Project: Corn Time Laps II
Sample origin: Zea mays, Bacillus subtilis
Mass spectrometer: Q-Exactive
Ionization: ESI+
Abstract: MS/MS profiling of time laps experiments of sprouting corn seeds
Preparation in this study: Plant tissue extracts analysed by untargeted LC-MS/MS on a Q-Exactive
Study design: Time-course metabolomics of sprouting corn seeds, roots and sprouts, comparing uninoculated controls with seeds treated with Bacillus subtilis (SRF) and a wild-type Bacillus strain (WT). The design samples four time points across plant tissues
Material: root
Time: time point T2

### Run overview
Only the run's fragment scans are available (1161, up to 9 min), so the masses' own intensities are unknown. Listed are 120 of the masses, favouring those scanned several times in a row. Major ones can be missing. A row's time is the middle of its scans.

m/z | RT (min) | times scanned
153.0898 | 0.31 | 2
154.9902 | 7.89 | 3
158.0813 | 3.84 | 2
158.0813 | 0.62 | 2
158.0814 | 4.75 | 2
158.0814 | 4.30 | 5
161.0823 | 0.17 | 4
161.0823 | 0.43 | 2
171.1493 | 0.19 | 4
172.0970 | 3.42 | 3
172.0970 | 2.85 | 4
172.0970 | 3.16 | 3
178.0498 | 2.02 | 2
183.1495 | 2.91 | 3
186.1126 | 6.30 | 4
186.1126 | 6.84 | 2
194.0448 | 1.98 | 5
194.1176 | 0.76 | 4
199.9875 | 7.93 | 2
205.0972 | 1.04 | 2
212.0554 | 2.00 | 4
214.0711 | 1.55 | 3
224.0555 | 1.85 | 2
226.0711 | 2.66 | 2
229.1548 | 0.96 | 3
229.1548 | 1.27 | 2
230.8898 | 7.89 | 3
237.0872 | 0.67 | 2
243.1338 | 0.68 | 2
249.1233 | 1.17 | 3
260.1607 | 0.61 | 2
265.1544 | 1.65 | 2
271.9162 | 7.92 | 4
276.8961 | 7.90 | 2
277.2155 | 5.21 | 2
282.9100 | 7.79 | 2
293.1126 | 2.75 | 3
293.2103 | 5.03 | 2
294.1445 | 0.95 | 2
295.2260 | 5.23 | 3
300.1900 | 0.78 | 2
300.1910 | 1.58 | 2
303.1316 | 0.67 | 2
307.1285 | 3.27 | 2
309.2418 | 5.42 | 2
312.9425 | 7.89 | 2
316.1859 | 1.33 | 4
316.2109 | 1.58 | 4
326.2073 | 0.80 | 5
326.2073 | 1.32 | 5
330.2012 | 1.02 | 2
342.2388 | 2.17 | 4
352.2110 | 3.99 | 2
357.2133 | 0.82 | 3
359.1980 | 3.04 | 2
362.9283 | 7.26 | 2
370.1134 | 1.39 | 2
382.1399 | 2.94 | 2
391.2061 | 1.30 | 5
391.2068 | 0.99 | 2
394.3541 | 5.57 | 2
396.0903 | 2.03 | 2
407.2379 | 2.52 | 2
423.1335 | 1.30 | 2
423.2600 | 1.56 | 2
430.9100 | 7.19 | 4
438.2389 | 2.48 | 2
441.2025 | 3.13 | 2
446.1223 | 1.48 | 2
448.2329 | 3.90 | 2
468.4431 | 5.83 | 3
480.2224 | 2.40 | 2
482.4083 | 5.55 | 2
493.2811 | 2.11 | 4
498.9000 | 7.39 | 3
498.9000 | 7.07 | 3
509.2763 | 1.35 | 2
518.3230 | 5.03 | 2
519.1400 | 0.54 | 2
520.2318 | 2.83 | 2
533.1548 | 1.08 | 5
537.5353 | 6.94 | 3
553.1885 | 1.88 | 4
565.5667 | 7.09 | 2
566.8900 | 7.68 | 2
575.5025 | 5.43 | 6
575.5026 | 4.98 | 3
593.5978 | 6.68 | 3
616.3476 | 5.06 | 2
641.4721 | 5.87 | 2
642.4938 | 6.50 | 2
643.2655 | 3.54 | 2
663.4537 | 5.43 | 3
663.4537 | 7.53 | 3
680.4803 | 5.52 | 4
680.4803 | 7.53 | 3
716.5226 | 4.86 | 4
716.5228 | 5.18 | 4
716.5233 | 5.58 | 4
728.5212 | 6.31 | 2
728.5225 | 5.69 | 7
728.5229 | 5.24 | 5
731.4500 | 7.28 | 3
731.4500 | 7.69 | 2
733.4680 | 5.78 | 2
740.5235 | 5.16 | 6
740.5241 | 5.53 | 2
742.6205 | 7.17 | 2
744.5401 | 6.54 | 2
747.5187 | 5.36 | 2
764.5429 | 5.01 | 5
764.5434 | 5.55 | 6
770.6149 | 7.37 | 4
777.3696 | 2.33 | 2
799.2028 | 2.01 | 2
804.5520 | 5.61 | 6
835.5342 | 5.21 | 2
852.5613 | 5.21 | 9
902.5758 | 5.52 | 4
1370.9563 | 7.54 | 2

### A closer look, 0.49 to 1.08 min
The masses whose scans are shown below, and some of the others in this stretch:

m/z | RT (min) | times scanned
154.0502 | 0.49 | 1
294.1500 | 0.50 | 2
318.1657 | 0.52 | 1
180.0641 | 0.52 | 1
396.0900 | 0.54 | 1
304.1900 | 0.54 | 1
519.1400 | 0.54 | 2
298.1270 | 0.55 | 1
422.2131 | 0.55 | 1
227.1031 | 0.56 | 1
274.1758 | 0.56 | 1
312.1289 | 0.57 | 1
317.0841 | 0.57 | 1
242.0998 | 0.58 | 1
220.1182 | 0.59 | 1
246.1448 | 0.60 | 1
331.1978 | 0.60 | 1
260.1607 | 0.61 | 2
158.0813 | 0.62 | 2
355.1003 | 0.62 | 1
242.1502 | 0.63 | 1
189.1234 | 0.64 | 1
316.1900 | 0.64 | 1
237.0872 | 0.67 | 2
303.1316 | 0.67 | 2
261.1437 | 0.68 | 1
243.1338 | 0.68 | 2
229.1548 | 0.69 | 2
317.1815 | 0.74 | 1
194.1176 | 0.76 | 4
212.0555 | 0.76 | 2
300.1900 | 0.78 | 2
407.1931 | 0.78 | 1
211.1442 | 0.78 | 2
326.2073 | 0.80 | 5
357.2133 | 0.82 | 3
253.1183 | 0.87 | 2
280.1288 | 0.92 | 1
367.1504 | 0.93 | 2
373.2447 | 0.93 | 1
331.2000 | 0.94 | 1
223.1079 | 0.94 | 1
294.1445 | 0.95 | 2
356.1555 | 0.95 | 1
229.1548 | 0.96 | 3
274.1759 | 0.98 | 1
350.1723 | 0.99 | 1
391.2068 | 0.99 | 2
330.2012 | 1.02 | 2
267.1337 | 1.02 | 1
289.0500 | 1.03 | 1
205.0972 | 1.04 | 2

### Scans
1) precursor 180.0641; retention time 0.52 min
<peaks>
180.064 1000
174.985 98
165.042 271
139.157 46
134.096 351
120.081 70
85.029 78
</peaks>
Ion formula probably C7H11NNaO3+. This ion alone may not settle the call.

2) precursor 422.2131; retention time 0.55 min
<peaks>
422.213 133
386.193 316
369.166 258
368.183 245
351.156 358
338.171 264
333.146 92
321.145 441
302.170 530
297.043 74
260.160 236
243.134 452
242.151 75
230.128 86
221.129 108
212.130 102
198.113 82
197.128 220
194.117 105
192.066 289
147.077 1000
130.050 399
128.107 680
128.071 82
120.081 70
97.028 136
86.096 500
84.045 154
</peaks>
Ion formula probably C17H32N3O9+. Class: Carboxylic acids and derivatives.
Peaks:
84.045: C4H6NO+
86.096: C5H12N+
97.028: C5H5O2+
120.081: C8H10N+
128.071: C6H10NO2+
128.107: C7H14NO+
130.050: C5H8NO3+
147.077: C5H11N2O3+
192.066: C10H10NO3+
194.117: C11H16NO2+
197.128: C10H17N2O2+
198.113: C10H16NO3+
212.130: C14H16N2+•
221.129: C12H17N2O2+
230.128: C13H16N3O+
242.151: C11H20N3O3+
243.134: C11H19N2O4+
260.160: C11H22N3O4+
302.170: C13H24N3O5+
321.145: C16H21N2O5+
333.146: C17H21N2O5+
338.171: C16H24N3O5+
351.156: C17H23N2O6+
368.183: C17H26N3O6+ (loss of 3 H2O)
369.166: C17H25N2O7+ (loss of 2 H2O + NH3)
386.193: C17H28N3O7+ (loss of 2 H2O)
422.213: precursor

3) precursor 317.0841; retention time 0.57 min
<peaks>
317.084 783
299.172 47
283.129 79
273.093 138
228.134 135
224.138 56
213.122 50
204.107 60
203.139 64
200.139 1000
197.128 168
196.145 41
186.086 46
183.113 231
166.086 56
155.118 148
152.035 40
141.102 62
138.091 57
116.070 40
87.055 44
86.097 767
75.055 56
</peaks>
Neutral losses: CO2 to 273.093. Small ions: 86.097 C5H12N+, 75.055 C2H7N2O+. Possible markers: 86.097 (leucine or isoleucine immonium). Formula: undetermined. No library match.

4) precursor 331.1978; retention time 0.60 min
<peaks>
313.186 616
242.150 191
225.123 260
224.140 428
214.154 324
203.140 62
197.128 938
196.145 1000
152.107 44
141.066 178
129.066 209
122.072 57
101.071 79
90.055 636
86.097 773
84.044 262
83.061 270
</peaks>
Ion C14H27N4O5+, likely [M+H]+ of C14H26N4O5; structure open.
Peaks:
83.061: C4H7N2+
84.044: C4H6NO+
86.097: C5H12N+
90.055: C3H8NO2+
101.071: C4H9N2O+
122.072: C6H8N3+
129.066: C5H9N2O2+
141.066: C6H9N2O2+
152.107: C9H14NO+
196.145: C10H18N3O+
197.128: C10H17N2O2+
203.140: C9H19N2O3+
214.154: C10H20N3O2+
224.140: C11H18N3O2+
225.123: C11H17N2O3+
242.150: C11H20N3O3+ (loss of C3H7NO2)
313.186: C14H25N4O4+ (loss of H2O)
Candidates for C14H26N4O5 [M+H]+, with the chance of each:
Gln-Leu-Ala, CC(C)CC(NC(=O)C(N)CCC(N)=O)C(=O)NC(C)C(=O)O 20%
other 80%

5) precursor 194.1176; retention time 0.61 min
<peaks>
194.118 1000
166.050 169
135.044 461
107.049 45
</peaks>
Ion formula C11H16NO2+; adduct and structure open.
Peaks:
107.049: C7H7O+ (loss of C4H9NO)
135.044: C8H7O2+ (loss of C3H9N)
194.118: precursor

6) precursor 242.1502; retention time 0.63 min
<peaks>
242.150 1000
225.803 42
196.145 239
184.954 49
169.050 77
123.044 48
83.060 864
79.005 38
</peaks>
Ion formula probably C11H20N3O3+.
Peaks:
83.060: C4H7N2+
123.044: C7H7O2+
196.145: C10H18N3O+ (loss of CH2O2)
242.150: precursor

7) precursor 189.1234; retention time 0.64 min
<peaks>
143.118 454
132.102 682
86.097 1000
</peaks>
Ion C8H17N2O3+, likely [M+H]+ of C8H16N2O3; structure open. Class: Carboxylic acids and derivatives.
Peaks:
86.097: C5H12N+
132.102: C6H14NO2+ (loss of C2H3NO)
143.118: C7H15N2O+ (loss of CH2O2)
Candidates for C8H16N2O3 [M+H]+, with the chance of each:
Gly-Ile, CCC(C)C(NC(=O)CN)C(=O)O 16%
Gly-Leu, CC(C)CC(NC(=O)CN)C(=O)O 12%
other 72%

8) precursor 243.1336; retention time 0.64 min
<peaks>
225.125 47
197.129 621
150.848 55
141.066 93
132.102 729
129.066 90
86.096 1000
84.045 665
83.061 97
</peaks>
Ion formula C11H19N2O4+; adduct and structure open. Class: Carboxylic acids and derivatives.
Peaks:
83.061: C4H7N2+
84.045: C4H6NO+
86.096: C5H12N+
129.066: C5H9N2O2+
132.102: C6H14NO2+
141.066: C6H9N2O2+
197.129: C10H17N2O2+ (loss of CH2O2)

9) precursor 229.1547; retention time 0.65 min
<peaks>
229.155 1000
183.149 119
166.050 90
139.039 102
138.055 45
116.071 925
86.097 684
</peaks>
Ion formula C11H21N2O3+; adduct and structure open. Class: Carboxylic acids and derivatives. Possibly formed in the source.
Peaks:
86.097: C5H12N+
116.071: C5H10NO2+
183.149: C10H19N2O+ (loss of CH2O2)
229.155: precursor

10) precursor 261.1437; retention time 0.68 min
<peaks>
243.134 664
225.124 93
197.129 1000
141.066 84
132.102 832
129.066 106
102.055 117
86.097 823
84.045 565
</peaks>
Ion C11H21N2O5+, likely [M+H]+ of C11H20N2O5; structure open. Class: Carboxylic acids and derivatives.
Peaks:
84.045: C4H6NO+
86.097: C5H12N+
102.055: C4H8NO2+
129.066: C5H9N2O2+
132.102: C6H14NO2+
141.066: C6H9N2O2+
197.129: C10H17N2O2+ (loss of CH2O2 + H2O)
225.124: C11H17N2O3+ (loss of 2 H2O)
243.134: C11H19N2O4+ (loss of H2O)
Candidates for C11H20N2O5 [M+H]+, with the chance of each:
Glu-Leu, CC(C)CC(NC(=O)C(N)CCC(=O)O)C(=O)O 50%
glutamylisoleucine, CCC(C)C(NC(=O)C(N)CCC(=O)O)C(=O)O 4%
other 46%

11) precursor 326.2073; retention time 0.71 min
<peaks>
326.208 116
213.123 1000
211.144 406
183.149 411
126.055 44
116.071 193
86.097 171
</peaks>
Ion C16H28N3O4+, likely [M+H]+ of C16H27N3O4; structure open. Class: Polypeptides.
Peaks:
86.097: C5H12N+
116.071: C5H10NO2+
126.055: C6H8NO2+
183.149: C10H19N2O+
211.144: C11H19N2O2+
213.123: C10H17N2O3+
326.208: precursor
Candidates for C16H27N3O4 [M+H]+, with the chance of each:
Ile-Pro-Pro, CCC(C)C(N)C(=O)N1CCCC1C(=O)N1CCCC1C(=O)O 47%
Leu-Pro-Pro, CC(C)CC(N)C(=O)N1CCCC1C(=O)N1CCCC1C(=O)O 32%
other 21%

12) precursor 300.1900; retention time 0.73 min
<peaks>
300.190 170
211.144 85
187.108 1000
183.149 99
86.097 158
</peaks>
Ion C14H26N3O4+, likely [M+H]+ of C14H25N3O4; structure open.
Peaks:
86.097: C5H12N+
183.149: C10H19N2O+
187.108: C8H15N2O3+
211.144: C11H19N2O2+ (loss of C3H7NO2)
300.190: precursor

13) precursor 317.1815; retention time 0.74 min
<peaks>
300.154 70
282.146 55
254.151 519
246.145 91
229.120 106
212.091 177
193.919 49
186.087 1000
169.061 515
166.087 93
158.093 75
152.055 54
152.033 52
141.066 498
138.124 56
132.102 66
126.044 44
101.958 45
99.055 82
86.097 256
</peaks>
Ion C13H25N4O5+, likely [M+H]+ of C13H24N4O5; structure open. Class: Polypeptides.
Peaks:
86.097: C5H12N+
99.055: C4H7N2O+
132.102: C6H14NO2+
141.066: C6H9N2O2+
152.033: C7H6NO3+
152.055: C4H10NO5+
158.093: C6H12N3O2+
166.087: C9H12NO2+
169.061: C7H9N2O3+
186.087: C7H12N3O3+
212.091: C10H14NO4+
229.120: C10H17N2O4+ (loss of C3H8N2O)
246.145: C10H20N3O4+ (loss of C3H5NO)
254.151: C12H20N3O3+ (loss of CH5NO2)
282.146: C13H20N3O4+ (loss of H2O + NH3)
300.154: C13H22N3O5+ (loss of NH3)
Candidates for C13H24N4O5 [M+H]+, with the chance of each:
Ala-Asn-Leu, CC(C)CC(NC(=O)C(CC(N)=O)NC(=O)C(C)N)C(=O)O 14%
Ala-Asn-Ile, CCC(C)C(NC(=O)C(CC(N)=O)NC(=O)C(C)N)C(=O)O 7%
other 79%

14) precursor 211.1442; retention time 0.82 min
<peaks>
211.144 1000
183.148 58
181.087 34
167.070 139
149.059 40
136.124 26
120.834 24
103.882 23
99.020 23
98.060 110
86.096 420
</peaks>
Ion formula C11H19N2O2+; adduct and structure open. Class: Carboxylic acids and derivatives. Possibly formed in the source.
Peaks:
86.096: C5H12N+
98.060: C5H8NO+
99.020: C3H3N2O2+
183.148: C10H19N2O+ (loss of CO)
211.144: precursor

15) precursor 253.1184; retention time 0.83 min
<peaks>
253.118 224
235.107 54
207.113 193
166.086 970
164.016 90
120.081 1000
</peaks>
Ser-phe, NC(CO)C(=O)NC(Cc1ccccc1)C(=O)O or a close isomer (C12H16N2O4, [M+H]+). Class: Carboxylic acids and derivatives.
Peaks:
120.081: C8H10N+
166.086: C9H12NO2+ (loss of C3H5NO2)
207.113: C11H15N2O2+ (loss of CH2O2)
235.107: C12H15N2O3+ (loss of H2O)
253.118: precursor

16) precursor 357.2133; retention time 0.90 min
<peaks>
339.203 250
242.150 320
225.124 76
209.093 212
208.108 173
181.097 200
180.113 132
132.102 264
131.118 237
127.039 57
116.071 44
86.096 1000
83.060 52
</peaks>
Ion C16H29N4O5+, likely [M+H]+ of C16H28N4O5; structure open.
Peaks:
83.060: C4H7N2+
86.096: C5H12N+
116.071: C5H10NO2+
127.039: C6H7O3+
131.118: C6H15N2O+
132.102: C6H14NO2+
180.113: C9H14N3O+
181.097: C9H13N2O2+
208.108: C10H14N3O2+
209.093: C10H13N2O3+
225.124: C11H17N2O3+
242.150: C11H20N3O3+
339.203: C16H27N4O4+ (loss of H2O)
Candidates for C16H28N4O5 [M+H]+, with the chance of each:
Gln-Pro-Leu, CC(C)CC(NC(=O)C1CCCN1C(=O)C(N)CCC(N)=O)C(=O)O 27%
Gln-Pro-Ile, CCC(C)C(NC(=O)C1CCCN1C(=O)C(N)CCC(N)=O)C(=O)O 15%
other 58%

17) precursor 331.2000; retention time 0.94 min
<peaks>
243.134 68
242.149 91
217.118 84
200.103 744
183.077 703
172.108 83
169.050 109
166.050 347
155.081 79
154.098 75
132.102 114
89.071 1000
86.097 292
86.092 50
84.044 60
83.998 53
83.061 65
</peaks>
Ion C14H27N4O5+, likely [M+H]+ of C14H26N4O5; structure open. Class: Polypeptides.
Peaks:
83.061: C4H7N2+
84.044: C4H6NO+
86.097: C5H12N+
89.071: C3H9N2O+
132.102: C6H14NO2+
154.098: C7H12N3O+
155.081: C7H11N2O2+
166.050: C8H8NO3+
169.050: C8H9O4+
172.108: C7H14N3O2+
183.077: C8H11N2O3+
200.103: C8H14N3O3+
217.118: C9H17N2O4+
242.149: C11H20N3O3+ (loss of C3H7NO2)
243.134: C11H19N2O4+ (loss of C3H8N2O)

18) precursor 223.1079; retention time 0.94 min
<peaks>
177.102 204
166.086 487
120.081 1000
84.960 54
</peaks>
Glycyl-phenylalanine, NCC(=O)NC(Cc1ccccc1)C(=O)O or a close isomer (C11H14N2O3, [M+H]+). Class: Carboxylic acids and derivatives.
Peaks:
120.081: C8H10N+
166.086: C9H12NO2+ (loss of C2H3NO)
177.102: C10H13N2O+ (loss of CH2O2)

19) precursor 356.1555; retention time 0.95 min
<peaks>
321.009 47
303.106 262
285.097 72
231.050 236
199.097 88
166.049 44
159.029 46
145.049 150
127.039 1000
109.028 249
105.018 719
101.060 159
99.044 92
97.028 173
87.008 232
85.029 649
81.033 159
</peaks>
Ion C13H26NO10+, likely [M+NH4]+ of C13H22O10; structure open.
Peaks:
81.033: C5H5O+
85.029: C4H5O2+
87.008: C3H3O3+
97.028: C5H5O2+
99.044: C5H7O2+
101.060: C5H9O2+
105.018: C3H5O4+
109.028: C6H5O2+
127.039: C6H7O3+
145.049: C6H9O4+
159.029: C6H7O5+
166.049: C8H8NO3+
199.097: C10H15O4+
285.097: C13H17O7+

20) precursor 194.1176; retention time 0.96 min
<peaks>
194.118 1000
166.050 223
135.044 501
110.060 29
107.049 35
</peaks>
Ion formula C11H16NO2+; adduct and structure open.
Peaks:
107.049: C7H7O+ (loss of C4H9NO)
110.060: C6H8NO+ (loss of C5H8O)
135.044: C8H7O2+ (loss of C3H9N)
194.118: precursor

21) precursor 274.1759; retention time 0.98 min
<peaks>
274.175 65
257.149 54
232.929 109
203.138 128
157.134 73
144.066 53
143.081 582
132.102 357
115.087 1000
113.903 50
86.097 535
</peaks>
Ion C12H24N3O4+, likely [M+H]+ of C12H23N3O4; structure open.
Peaks:
86.097: C5H12N+
115.087: C5H11N2O+
132.102: C6H14NO2+
143.081: C6H11N2O2+
144.066: C6H10NO3+
157.134: C8H17N2O+
203.138: C9H19N2O3+ (loss of C3H5NO)
257.149: C12H21N2O4+ (loss of NH3)
274.175: precursor
Candidates for C12H23N3O4 [M+H]+, with the chance of each:
Ala-Ala-Leu, CC(C)CC(NC(=O)C(C)NC(=O)C(C)N)C(=O)O 19%
Ala-Ala-Ile, CCC(C)C(NC(=O)C(C)NC(=O)C(C)N)C(=O)O 14%
other 67%

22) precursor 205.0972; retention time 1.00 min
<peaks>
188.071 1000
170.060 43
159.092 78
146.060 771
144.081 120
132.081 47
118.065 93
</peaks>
Neutral formula C11H12N2O2 ([M+H]+); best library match Tryptophan, SMILES NC(Cc1c[nH]c2ccccc12)C(=O)O. Ambiguous: O=C(O)CNCc1c[nH]c2ccccc12 fits too. Belongs to Organoheterocyclic compounds > Indoles and derivatives.
Peaks:
118.065: C8H8N+ (loss of C3H5NO2)
132.081: C9H10N+ (loss of C2H3NO2)
144.081: C10H10N+ (loss of CH3NO2)
146.060: C9H8NO+ (loss of C2H5NO)
159.092: C10H11N2+ (loss of CH2O2)
170.060: C11H8NO+ (loss of H2O + NH3)
188.071: C11H10NO2+ (loss of NH3)

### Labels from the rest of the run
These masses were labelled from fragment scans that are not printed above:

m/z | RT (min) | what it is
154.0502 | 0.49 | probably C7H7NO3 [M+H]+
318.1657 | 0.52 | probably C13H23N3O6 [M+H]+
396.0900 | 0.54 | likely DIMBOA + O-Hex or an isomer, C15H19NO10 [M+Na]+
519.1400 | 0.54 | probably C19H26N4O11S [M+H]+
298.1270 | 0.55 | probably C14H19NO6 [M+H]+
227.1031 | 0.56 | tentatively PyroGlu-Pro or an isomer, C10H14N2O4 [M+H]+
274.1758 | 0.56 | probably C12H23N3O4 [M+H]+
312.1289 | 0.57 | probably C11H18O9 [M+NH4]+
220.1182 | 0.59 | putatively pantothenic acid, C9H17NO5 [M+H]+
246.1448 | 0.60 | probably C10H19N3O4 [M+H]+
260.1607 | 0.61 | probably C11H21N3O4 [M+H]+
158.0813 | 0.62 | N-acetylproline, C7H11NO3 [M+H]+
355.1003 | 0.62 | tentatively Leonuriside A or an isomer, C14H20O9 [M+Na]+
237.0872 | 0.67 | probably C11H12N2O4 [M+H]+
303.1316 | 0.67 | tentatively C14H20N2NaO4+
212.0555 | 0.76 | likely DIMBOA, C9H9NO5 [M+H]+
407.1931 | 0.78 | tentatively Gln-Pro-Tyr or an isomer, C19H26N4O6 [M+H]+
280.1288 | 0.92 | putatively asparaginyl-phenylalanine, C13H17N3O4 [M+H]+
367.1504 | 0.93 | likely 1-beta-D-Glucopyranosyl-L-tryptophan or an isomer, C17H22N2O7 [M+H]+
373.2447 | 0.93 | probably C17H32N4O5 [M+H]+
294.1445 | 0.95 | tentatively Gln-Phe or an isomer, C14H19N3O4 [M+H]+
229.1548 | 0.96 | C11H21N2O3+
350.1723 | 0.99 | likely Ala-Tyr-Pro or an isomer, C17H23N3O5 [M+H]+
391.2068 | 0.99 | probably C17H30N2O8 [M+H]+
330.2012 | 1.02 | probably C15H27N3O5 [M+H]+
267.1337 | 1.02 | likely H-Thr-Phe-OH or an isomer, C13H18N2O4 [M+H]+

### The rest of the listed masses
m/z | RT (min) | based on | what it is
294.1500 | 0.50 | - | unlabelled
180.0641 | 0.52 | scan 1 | tentatively C7H11NNaO3+
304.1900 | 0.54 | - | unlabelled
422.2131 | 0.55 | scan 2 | tentatively C17H32N3O9+
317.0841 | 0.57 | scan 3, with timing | probably [M+Na]+ of the molecule that gives 312.1289 (C11H18O9)
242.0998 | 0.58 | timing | probably [M+Na]+ of the molecule that gives 220.1182 (putatively pantothenic acid)
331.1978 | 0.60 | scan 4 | probably C14H26N4O5 [M+H]+
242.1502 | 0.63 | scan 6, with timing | probably [M+H-H2O]+ of the molecule that gives 260.1607 (C11H21N3O4)
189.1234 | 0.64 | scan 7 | probably C8H16N2O3 [M+H]+
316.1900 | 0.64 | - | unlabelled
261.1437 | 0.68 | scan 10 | probably C11H20N2O5 [M+H]+
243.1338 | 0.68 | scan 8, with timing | probably [M+H-H2O]+ of the molecule that gives 261.1437 (C11H20N2O5)
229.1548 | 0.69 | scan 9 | C11H21N2O3+
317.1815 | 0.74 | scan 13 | probably C13H24N4O5 [M+H]+
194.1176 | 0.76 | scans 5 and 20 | C11H16NO2+
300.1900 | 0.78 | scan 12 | probably C14H25N3O4 [M+H]+
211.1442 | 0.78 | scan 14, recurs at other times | C11H19N2O2+ (perhaps background, or a peak's tail)
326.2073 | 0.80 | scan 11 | probably C16H27N3O4 [M+H]+
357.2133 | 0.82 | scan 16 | probably C16H28N4O5 [M+H]+
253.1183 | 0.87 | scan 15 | Ser-phe or an isomer, C12H16N2O4 [M+H]+
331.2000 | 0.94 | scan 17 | probably C14H26N4O5 [M+H]+
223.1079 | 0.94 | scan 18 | Glycyl-phenylalanine or an isomer, C11H14N2O3 [M+H]+
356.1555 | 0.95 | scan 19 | probably C13H22O10 [M+NH4]+
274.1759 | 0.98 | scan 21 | probably C12H23N3O4 [M+H]+
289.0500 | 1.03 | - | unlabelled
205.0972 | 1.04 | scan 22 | putatively Tryptophan or an isomer, C11H12N2O2 [M+H]+

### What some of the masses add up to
- At 0.57 min, 2 masses probably come from one molecule, C11H18O9: 312.1289 [M+NH4]+ and 317.0841 [M+Na]+.
- At 0.59 min, 2 masses probably come from one molecule, putatively pantothenic acid (C9H17NO5): 220.1182 [M+H]+ and 242.0998 [M+Na]+.
- At 0.61 min, 2 masses probably come from one molecule, C11H21N3O4: 260.1607 [M+H]+ and 242.1502 [M+H-H2O]+.
- At 0.68 min, 2 masses probably come from one molecule, C11H20N2O5: 261.1437 [M+H]+ and 243.1338 [M+H-H2O]+.